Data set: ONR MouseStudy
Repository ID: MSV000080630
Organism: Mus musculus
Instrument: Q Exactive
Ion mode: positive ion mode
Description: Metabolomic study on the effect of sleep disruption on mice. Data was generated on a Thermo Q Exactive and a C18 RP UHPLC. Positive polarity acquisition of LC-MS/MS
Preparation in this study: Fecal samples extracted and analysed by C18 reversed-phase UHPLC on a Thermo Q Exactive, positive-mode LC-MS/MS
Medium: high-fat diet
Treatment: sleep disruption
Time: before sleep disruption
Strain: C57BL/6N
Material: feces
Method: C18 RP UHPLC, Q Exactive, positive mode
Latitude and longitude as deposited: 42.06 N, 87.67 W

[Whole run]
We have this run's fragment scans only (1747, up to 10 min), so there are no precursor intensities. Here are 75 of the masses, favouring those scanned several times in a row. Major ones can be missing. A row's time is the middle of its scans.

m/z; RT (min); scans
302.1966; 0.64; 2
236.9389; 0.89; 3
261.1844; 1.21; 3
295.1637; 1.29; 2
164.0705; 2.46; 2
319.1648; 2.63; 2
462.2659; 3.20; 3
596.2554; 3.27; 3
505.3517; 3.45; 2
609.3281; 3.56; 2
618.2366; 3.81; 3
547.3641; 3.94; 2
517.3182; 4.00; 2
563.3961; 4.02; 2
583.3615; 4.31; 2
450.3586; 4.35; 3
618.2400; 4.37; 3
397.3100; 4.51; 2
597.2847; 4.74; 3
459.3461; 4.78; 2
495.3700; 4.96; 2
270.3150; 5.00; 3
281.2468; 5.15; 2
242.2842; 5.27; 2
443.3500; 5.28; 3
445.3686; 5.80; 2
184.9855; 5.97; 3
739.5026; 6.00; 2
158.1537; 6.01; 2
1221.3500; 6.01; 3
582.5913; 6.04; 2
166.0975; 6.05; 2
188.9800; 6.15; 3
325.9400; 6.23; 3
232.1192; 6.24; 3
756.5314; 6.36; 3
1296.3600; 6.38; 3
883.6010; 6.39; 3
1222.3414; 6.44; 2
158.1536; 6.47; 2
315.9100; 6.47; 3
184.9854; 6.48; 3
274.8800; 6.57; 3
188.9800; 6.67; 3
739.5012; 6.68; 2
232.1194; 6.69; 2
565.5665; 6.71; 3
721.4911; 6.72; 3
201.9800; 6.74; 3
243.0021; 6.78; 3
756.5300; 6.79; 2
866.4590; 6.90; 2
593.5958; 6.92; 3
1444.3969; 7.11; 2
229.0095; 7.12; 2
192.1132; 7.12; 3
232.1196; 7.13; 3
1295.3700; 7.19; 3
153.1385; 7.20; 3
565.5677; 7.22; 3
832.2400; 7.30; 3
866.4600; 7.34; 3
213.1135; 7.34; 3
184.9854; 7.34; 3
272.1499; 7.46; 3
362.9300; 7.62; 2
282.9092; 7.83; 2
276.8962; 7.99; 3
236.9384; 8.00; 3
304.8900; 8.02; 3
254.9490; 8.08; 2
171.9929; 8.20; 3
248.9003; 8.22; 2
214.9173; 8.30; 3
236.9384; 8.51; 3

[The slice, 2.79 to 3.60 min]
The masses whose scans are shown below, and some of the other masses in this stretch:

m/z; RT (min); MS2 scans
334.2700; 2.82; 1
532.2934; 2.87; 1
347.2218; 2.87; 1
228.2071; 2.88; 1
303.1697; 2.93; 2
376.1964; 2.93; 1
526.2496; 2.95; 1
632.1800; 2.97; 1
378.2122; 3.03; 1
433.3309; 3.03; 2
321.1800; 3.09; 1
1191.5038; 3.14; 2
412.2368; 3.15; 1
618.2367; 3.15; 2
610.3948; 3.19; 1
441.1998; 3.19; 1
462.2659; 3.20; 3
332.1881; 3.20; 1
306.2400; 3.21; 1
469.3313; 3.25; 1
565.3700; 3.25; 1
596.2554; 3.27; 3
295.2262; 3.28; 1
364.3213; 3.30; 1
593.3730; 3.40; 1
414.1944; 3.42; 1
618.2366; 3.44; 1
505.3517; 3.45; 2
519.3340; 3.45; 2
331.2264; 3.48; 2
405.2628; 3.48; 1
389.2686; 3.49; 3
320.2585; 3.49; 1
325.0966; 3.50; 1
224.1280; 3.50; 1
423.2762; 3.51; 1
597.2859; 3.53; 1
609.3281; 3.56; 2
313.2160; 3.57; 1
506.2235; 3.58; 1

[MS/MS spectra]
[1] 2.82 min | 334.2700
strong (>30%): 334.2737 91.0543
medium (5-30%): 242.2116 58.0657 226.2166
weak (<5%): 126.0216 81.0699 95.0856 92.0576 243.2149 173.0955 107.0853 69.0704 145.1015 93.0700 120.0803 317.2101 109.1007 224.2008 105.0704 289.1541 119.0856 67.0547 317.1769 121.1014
Small ions: 95.0856 C7H11+, 91.0543 C7H7+, 81.0699 C6H9+, 58.0657 C3H8N+. Candidate ion formulas, none certain: C16H36N3O4+ 0.12.

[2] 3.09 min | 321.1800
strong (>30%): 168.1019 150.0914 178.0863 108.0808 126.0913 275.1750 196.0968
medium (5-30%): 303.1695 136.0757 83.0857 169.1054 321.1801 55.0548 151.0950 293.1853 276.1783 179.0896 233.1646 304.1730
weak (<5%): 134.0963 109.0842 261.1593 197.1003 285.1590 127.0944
Likely formula C17H24N2O4 ([M+H]+, ion C17H25N2O4+).
Fragment ions:
  55.0548 C4H7+
  83.0857 C6H11+
  108.0808 C7H10N+
  126.0913 C7H12NO+
  134.0963 C9H12N+
  136.0757 C8H10NO+
  150.0914 C9H12NO+
  168.1019 C9H14NO2+
  178.0863 C10H12NO2+
  196.0968 C10H14NO3+
  233.1646 C14H21N2O+
  261.1593 C15H21N2O2+
  275.1750 C16H23N2O2+
  293.1853 C16H25N2O3+
  303.1695 C17H23N2O3+
  321.1801 C17H25N2O4+ precursor

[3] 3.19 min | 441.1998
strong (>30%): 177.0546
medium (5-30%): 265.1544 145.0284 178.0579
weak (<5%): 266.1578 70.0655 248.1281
C24H28N2O6, [M+H]+: Diferuloyl putrescine or an isomer (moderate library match). COc1cc(C=CC(=O)NCCCCNC(=O)C=Cc2ccc(O)c(OC)c2)ccc1O.
Fragment ions:
  145.0284 C9H5O2+
  177.0546 C10H9O3+
  248.1281 C14H18NO3+
  265.1544 C14H21N2O3+

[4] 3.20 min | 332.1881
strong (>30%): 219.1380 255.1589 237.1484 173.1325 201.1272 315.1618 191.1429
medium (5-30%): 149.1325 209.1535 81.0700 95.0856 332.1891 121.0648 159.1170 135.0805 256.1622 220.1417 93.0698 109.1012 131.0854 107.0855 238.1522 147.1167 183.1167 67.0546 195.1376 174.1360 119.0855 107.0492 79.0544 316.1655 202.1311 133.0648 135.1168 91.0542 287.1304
The ion is C16H30NO4S+.
Fragment ions:
  67.0546 C5H7+
  79.0544 C6H7+
  81.0700 C6H9+
  91.0542 C7H7+
  93.0698 C7H9+
  95.0856 C7H11+
  107.0492 C7H7O+
  107.0855 C8H11+
  109.1012 C8H13+
  119.0855 C9H11+
  121.0648 C8H9O+
  131.0854 C10H11+
  133.0648 C9H9O+
  135.0805 C9H11O+
  135.1168 C10H15+
  147.1167 C11H15+
  149.1325 C11H17+
  159.1170 C12H15+
  173.1325 C13H17+
  183.1167 C14H15+
  191.1429 C13H19O+
  195.1376 C12H19O2+
  201.1272 C14H17O+
  209.1535 C13H21O2+
  219.1380 C14H19O2+
  237.1484 C14H21O3+
  255.1589 C14H23O4+
  287.1304 C14H23O4S+
  315.1618 C16H27O4S+
  332.1891 C16H30NO4S+ precursor

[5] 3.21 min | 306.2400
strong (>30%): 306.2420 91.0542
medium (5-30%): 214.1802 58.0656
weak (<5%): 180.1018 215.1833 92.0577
Likely formula C19H32NO2 ([M]+, ion C19H32NO2+).
Fragment ions:
  58.0656 C3H8N+
  91.0542 C7H7+
  180.1018 C10H14NO2+
  214.1802 C12H24NO2+
  306.2420 C19H32NO2+ precursor
Structure candidates for C19H32NO2 [M]+, most likely first:
  C[N+](C)(CCCCCCCCCC(=O)O)Cc1ccccc1 (in silico), p=0.21
  not listed, p=0.79

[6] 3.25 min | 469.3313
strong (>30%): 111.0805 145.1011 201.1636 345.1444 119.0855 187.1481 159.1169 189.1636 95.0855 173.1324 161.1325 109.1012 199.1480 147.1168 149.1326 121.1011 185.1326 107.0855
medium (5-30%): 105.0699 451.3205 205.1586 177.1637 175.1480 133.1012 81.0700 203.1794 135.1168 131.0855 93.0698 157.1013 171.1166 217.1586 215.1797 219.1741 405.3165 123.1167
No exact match. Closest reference: Asiatic Acid, CC1CCC2(C(=O)O)CCC3(C)C(=CCC4C5(C)CC(O)C(O)C(C)(CO)C5CCC43C)C2C1C ([M+H-H2O]+ 471.3469), shifted by -2.0157 (-H2). That gives C30H45O4+. The link is tentative.
Fragment ions:
  81.0700 C6H9+
  93.0698 C7H9+
  95.0855 C7H11+
  105.0699 C8H9+
  107.0855 C8H11+
  109.1012 C8H13+
  119.0855 C9H11+
  121.1011 C9H13+
  131.0855 C10H11+
  133.1012 C10H13+
  135.1168 C10H15+
  145.1011 C11H13+
  147.1168 C11H15+
  149.1326 C11H17+
  157.1013 C12H13+
  159.1169 C12H15+
  161.1325 C12H17+
  171.1166 C13H15+
  173.1324 C13H17+
  175.1480 C13H19+
  177.1637 C13H21+
  185.1326 C14H17+
  187.1481 C14H19+
  189.1636 C14H21+
  199.1480 C15H19+
  201.1636 C15H21+
  203.1794 C15H23+
  205.1586 C14H21O+
  215.1797 C16H23+
  217.1586 C15H21O+
  219.1741 C15H23O+
  405.3165 C29H41O+
  451.3205 C30H43O3+

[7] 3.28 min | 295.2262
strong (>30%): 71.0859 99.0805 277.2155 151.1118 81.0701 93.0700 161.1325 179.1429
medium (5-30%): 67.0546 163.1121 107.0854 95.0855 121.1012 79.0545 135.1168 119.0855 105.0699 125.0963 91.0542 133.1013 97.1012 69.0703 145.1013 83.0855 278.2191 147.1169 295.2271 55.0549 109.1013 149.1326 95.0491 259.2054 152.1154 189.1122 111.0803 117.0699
The ion is C18H31O3+.
Fragment ions:
  55.0549 C4H7+
  67.0546 C5H7+
  69.0703 C5H9+
  71.0859 C5H11+
  79.0545 C6H7+
  81.0701 C6H9+
  83.0855 C6H11+
  91.0542 C7H7+
  93.0700 C7H9+
  95.0491 C6H7O+
  95.0855 C7H11+
  97.1012 C7H13+
  99.0805 C6H11O+
  105.0699 C8H9+
  107.0854 C8H11+
  109.1013 C8H13+
  111.0803 C7H11O+
  117.0699 C9H9+
  119.0855 C9H11+
  121.1012 C9H13+
  125.0963 C8H13O+
  133.1013 C10H13+
  135.1168 C10H15+
  145.1013 C11H13+
  147.1169 C11H15+
  149.1326 C11H17+
  151.1118 C10H15O+
  161.1325 C12H17+
  163.1121 C11H15O+
  179.1429 C12H19O+
  259.2054 C18H27O+
  277.2155 C18H29O2+
  295.2271 C18H31O3+ precursor

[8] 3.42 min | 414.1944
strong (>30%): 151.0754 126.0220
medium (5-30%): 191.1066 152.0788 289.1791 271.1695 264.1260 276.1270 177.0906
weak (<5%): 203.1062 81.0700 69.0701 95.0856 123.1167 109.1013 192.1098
Likely formula C20H31NO6S ([M+H]+, ion C20H32NO6S+).
Fragment ions:
  81.0700 C6H9+
  126.0220 C2H8NO3S+
  151.0754 C9H11O2+
  177.0906 C11H13O2+
  191.1066 C12H15O2+
  203.1062 C13H15O2+
  264.1260 C11H22NO4S+
  271.1695 C18H23O2+
  276.1270 C12H22NO4S+
  289.1791 C18H25O3+
Structure candidates for C20H31NO6S [M+H]+, most likely first:
  Cc1c(O)cc2c(c1C)OC(C)(CCCC(C)C(=O)NCCS(=O)(=O)O)CC2 (in silico), p=0.23
  not listed, p=0.77

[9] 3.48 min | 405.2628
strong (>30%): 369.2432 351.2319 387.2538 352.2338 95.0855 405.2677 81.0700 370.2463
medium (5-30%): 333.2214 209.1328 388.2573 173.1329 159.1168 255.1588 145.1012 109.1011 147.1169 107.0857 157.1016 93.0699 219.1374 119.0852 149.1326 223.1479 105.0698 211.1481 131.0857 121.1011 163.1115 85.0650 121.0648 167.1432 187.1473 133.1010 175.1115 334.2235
The ion is C24H37O5+. Likely class: Steroids and steroid derivatives.
Fragment ions:
  81.0700 C6H9+
  85.0650 C5H9O+
  93.0699 C7H9+
  95.0855 C7H11+
  105.0698 C8H9+
  107.0857 C8H11+
  109.1011 C8H13+
  119.0852 C9H11+
  121.0648 C8H9O+
  121.1011 C9H13+
  131.0857 C10H11+
  133.1010 C10H13+
  145.1012 C11H13+
  147.1169 C11H15+
  149.1326 C11H17+
  157.1016 C12H13+
  159.1168 C12H15+
  163.1115 C11H15O+
  167.1432 C11H19O+
  173.1329 C13H17+
  175.1115 C12H15O+
  187.1473 C14H19+
  209.1328 C16H17+
  211.1481 C16H19+
  219.1374 C14H19O2+
  255.1588 C14H23O4+
  333.2214 C24H29O+
  351.2319 C24H31O2+
  369.2432 C24H33O3+
  387.2538 C24H35O4+
  405.2677 C24H37O5+ precursor

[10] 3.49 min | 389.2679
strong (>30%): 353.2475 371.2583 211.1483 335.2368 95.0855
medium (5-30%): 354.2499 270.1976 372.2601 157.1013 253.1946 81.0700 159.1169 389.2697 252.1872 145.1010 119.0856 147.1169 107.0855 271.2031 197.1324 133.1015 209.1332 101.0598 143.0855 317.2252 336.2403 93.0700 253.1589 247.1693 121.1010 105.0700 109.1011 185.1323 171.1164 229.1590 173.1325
The ion is C24H37O4+. Likely class: Steroids and steroid derivatives. May be an in-source fragment.
Fragment ions:
  81.0700 C6H9+
  93.0700 C7H9+
  95.0855 C7H11+
  101.0598 C5H9O2+
  105.0700 C8H9+
  107.0855 C8H11+
  109.1011 C8H13+
  119.0856 C9H11+
  121.1010 C9H13+
  133.1015 C10H13+
  143.0855 C11H11+
  145.1010 C11H13+
  147.1169 C11H15+
  157.1013 C12H13+
  159.1169 C12H15+
  171.1164 C13H15+
  173.1325 C13H17+
  185.1323 C14H17+
  197.1324 C15H17+
  209.1332 C16H17+
  211.1483 C16H19+
  229.1590 C16H21O+
  247.1693 C16H23O2+
  252.1872 C19H24+•
  253.1946 C19H25+
  270.1976 C19H26O+•
  317.2252 C24H29+
  335.2368 C24H31O+
  353.2475 C24H33O2+
  371.2583 C24H35O3+
  389.2697 C24H37O4+ precursor

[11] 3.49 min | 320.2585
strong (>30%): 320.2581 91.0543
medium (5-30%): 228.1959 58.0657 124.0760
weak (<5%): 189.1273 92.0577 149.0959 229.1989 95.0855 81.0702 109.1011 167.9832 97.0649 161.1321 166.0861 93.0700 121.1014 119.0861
Likely formula C20H34NO2 ([M]+, ion C20H34NO2+).
Fragment ions:
  58.0657 C3H8N+
  81.0702 C6H9+
  91.0543 C7H7+
  95.0855 C7H11+
  109.1011 C8H13+
  124.0760 C7H10NO+
  149.0959 C10H13O+
  189.1273 C13H17O+
  228.1959 C13H26NO2+
  320.2581 C20H34NO2+ precursor
Structure candidates for C20H34NO2 [M]+, most likely first:
  C[N+](C)(CCCCCCCCCCC(=O)O)Cc1ccccc1 (in silico), p=0.17
  not listed, p=0.83

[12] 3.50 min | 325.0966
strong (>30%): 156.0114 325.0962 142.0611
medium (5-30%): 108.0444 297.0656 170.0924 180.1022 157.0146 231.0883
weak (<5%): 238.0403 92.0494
Likely formula C13H16N4O4S ([M+H]+, ion C13H17N4O4S+). Likely class: Benzene and substituted derivatives.
Fragment ions:
  108.0444 C6H6NO+
  142.0611 C5H8N3O2+
  156.0114 C6H6NO2S+
  170.0924 C7H12N3O2+
  180.1022 C10H14NO2+
  231.0883 C11H11N4O2+
  297.0656 C11H13N4O4S+
  325.0962 C13H17N4O4S+ precursor
Structure candidates for C13H16N4O4S [M+H]+, most likely first:
  CCOc1nc(NS(=O)(=O)c2ccc(N)cc2)cc(OC)n1 (in silico), p=0.09
  CCOc1cc(NS(=O)(=O)c2ccc(N)cc2)nc(OC)n1 (in silico), p=0.05
  CCOc1cc(OC)nc(NS(=O)(=O)c2ccc(N)cc2)n1 (in silico), p=0.03
  not listed, p=0.83

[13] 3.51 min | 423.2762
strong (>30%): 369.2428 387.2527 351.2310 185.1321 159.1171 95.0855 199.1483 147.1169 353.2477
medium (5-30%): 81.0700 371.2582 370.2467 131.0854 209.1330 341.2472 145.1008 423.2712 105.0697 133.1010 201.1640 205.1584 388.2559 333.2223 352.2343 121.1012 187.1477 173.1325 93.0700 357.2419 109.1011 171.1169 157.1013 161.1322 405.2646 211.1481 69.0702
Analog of Gymnemagenin (CC1(C)CC2C3=CCC4C5(C)CCC(O)C(C)(CO)C5CCC4(C)C3(C)CC(O)C2(CO)C(O)C1O); mass difference -84.0939, -C6H12. Likely C24H38O6, observed as [M+H]+. Treat the relationship as a lead only.
Fragment ions:
  69.0702 C5H9+
  81.0700 C6H9+
  93.0700 C7H9+
  95.0855 C7H11+
  105.0697 C8H9+
  109.1011 C8H13+
  121.1012 C9H13+
  131.0854 C10H11+
  133.1010 C10H13+
  145.1008 C11H13+
  147.1169 C11H15+
  157.1013 C12H13+
  159.1171 C12H15+
  161.1322 C12H17+
  171.1169 C13H15+
  173.1325 C13H17+
  185.1321 C14H17+
  187.1477 C14H19+
  199.1483 C15H19+
  201.1640 C15H21+
  205.1584 C14H21O+
  333.2223 C24H29O+
  351.2310 C24H31O2+
  357.2419 C23H33O3+
  369.2428 C24H33O3+
  387.2527 C24H35O4+
  405.2646 C24H37O5+
  423.2712 C24H39O6+ precursor

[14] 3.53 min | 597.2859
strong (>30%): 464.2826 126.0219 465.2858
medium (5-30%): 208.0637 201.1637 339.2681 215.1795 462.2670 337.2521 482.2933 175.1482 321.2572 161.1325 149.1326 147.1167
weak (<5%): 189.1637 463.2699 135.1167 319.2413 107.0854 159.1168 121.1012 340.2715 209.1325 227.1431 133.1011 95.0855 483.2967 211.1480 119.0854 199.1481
Taurochenodeoxycholic acid 3-sulfate, CC(CCC(=O)NCCS(=O)(=O)O)C1CCC2C3C(O)CC4CC(OS(=O)(=O)O)CCC4(C)C3CCC12C or a close isomer (C26H45NO9S2, [M+NH4]+).
Fragment ions:
  107.0854 C8H11+
  126.0219 C2H8NO3S+
  135.1167 C10H15+
  147.1167 C11H15+
  149.1326 C11H17+
  161.1325 C12H17+
  175.1482 C13H19+
  189.1637 C14H21+
  201.1637 C15H21+
  208.0637 C7H14NO4S+
  215.1795 C16H23+
  339.2681 C24H35O+
  462.2670 C22H40NO9+
  464.2826 C22H42NO9+
Structure candidates for C26H45NO9S2 [M+NH4]+, most likely first:
  Taurochenodeoxycholic acid 3-sulfate, CC(CCC(=O)NCCS(=O)(=O)O)C1CCC2C3C(O)CC4CC(OS(=O)(=O)O)CCC4(C)C3CCC12C, p=0.38
  Taurochenodeoxycholic acid 7-sulfate, CC(CCC(=O)NCCS(=O)(=O)O)C1CCC2C3C(OS(=O)(=O)O)CC4CC(O)CCC4(C)C3CCC12C, p=0.12
  taurodeoxycholic acid 3-sulfate, CC(CCC(=O)NCCS(=O)(=O)O)C1CCC2C3CCC4CC(OS(=O)(=O)O)CCC4(C)C3CC(O)C12C, p=0.09
  not listed, p=0.41

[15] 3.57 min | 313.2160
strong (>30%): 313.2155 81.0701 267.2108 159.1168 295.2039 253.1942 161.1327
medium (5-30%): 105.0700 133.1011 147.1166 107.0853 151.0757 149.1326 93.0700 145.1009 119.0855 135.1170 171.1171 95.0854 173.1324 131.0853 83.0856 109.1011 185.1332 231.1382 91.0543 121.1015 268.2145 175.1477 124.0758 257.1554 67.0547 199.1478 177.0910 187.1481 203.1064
The ion is C21H29O2+.
Fragment ions:
  67.0547 C5H7+
  81.0701 C6H9+
  83.0856 C6H11+
  91.0543 C7H7+
  93.0700 C7H9+
  95.0854 C7H11+
  105.0700 C8H9+
  107.0853 C8H11+
  109.1011 C8H13+
  119.0855 C9H11+
  121.1015 C9H13+
  131.0853 C10H11+
  133.1011 C10H13+
  135.1170 C10H15+
  145.1009 C11H13+
  147.1166 C11H15+
  149.1326 C11H17+
  151.0757 C9H11O2+
  159.1168 C12H15+
  161.1327 C12H17+
  171.1171 C13H15+
  173.1324 C13H17+
  175.1477 C13H19+
  177.0910 C11H13O2+
  185.1332 C14H17+
  187.1481 C14H19+
  199.1478 C15H19+
  203.1064 C13H15O2+
  231.1382 C15H19O2+
  253.1942 C19H25+
  267.2108 C20H27+
  295.2039 C21H27O+
  313.2155 C21H29O2+ precursor

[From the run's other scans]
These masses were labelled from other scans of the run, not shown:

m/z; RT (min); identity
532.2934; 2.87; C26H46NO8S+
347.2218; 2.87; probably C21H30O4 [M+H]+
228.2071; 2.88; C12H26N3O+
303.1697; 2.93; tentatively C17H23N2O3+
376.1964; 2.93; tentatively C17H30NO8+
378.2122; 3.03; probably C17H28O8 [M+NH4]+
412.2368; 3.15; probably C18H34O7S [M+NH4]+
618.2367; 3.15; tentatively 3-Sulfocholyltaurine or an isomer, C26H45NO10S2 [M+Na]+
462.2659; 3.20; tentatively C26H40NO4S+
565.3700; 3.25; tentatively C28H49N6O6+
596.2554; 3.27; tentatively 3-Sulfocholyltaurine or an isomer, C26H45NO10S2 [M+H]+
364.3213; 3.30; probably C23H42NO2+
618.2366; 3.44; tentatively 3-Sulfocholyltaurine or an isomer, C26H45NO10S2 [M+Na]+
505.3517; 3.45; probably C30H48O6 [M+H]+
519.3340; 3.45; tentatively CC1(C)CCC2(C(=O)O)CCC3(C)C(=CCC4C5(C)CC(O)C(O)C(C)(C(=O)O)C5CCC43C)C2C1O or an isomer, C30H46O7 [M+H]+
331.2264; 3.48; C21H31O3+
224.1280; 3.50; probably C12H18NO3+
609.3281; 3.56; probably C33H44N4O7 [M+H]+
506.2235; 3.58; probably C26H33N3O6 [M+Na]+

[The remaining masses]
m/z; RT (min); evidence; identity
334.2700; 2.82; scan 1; not assigned
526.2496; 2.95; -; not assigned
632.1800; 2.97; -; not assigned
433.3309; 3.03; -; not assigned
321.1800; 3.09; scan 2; probably C17H24N2O4 [M+H]+
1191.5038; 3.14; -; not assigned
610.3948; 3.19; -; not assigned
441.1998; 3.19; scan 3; tentatively Diferuloyl putrescine or an isomer, C24H28N2O6 [M+H]+
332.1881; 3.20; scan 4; C16H30NO4S+
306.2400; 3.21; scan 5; probably C19H32NO2 [M]+
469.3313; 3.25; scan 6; C30H45O4+
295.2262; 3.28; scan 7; C18H31O3+
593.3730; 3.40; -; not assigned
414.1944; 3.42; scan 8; probably C20H31NO6S [M+H]+
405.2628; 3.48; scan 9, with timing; probably [M+H-H2O]+ of the molecule that gives 423.2762 (C24H38O6)
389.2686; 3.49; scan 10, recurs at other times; C24H37O4+ (perhaps background, or a peak's tail)
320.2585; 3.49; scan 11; probably C20H34NO2 [M]+
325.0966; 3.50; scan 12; probably C13H16N4O4S [M+H]+
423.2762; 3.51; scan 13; probably C24H38O6 [M+H]+
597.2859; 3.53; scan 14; Taurochenodeoxycholic acid 3-sulfate or an isomer, C26H45NO9S2 [M+NH4]+
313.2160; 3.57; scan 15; C21H29O2+

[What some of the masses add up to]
- At 3.51 min, 2 masses probably come from one molecule, C24H38O6: 423.2762 [M+H]+ and 405.2628 [M+H-H2O]+.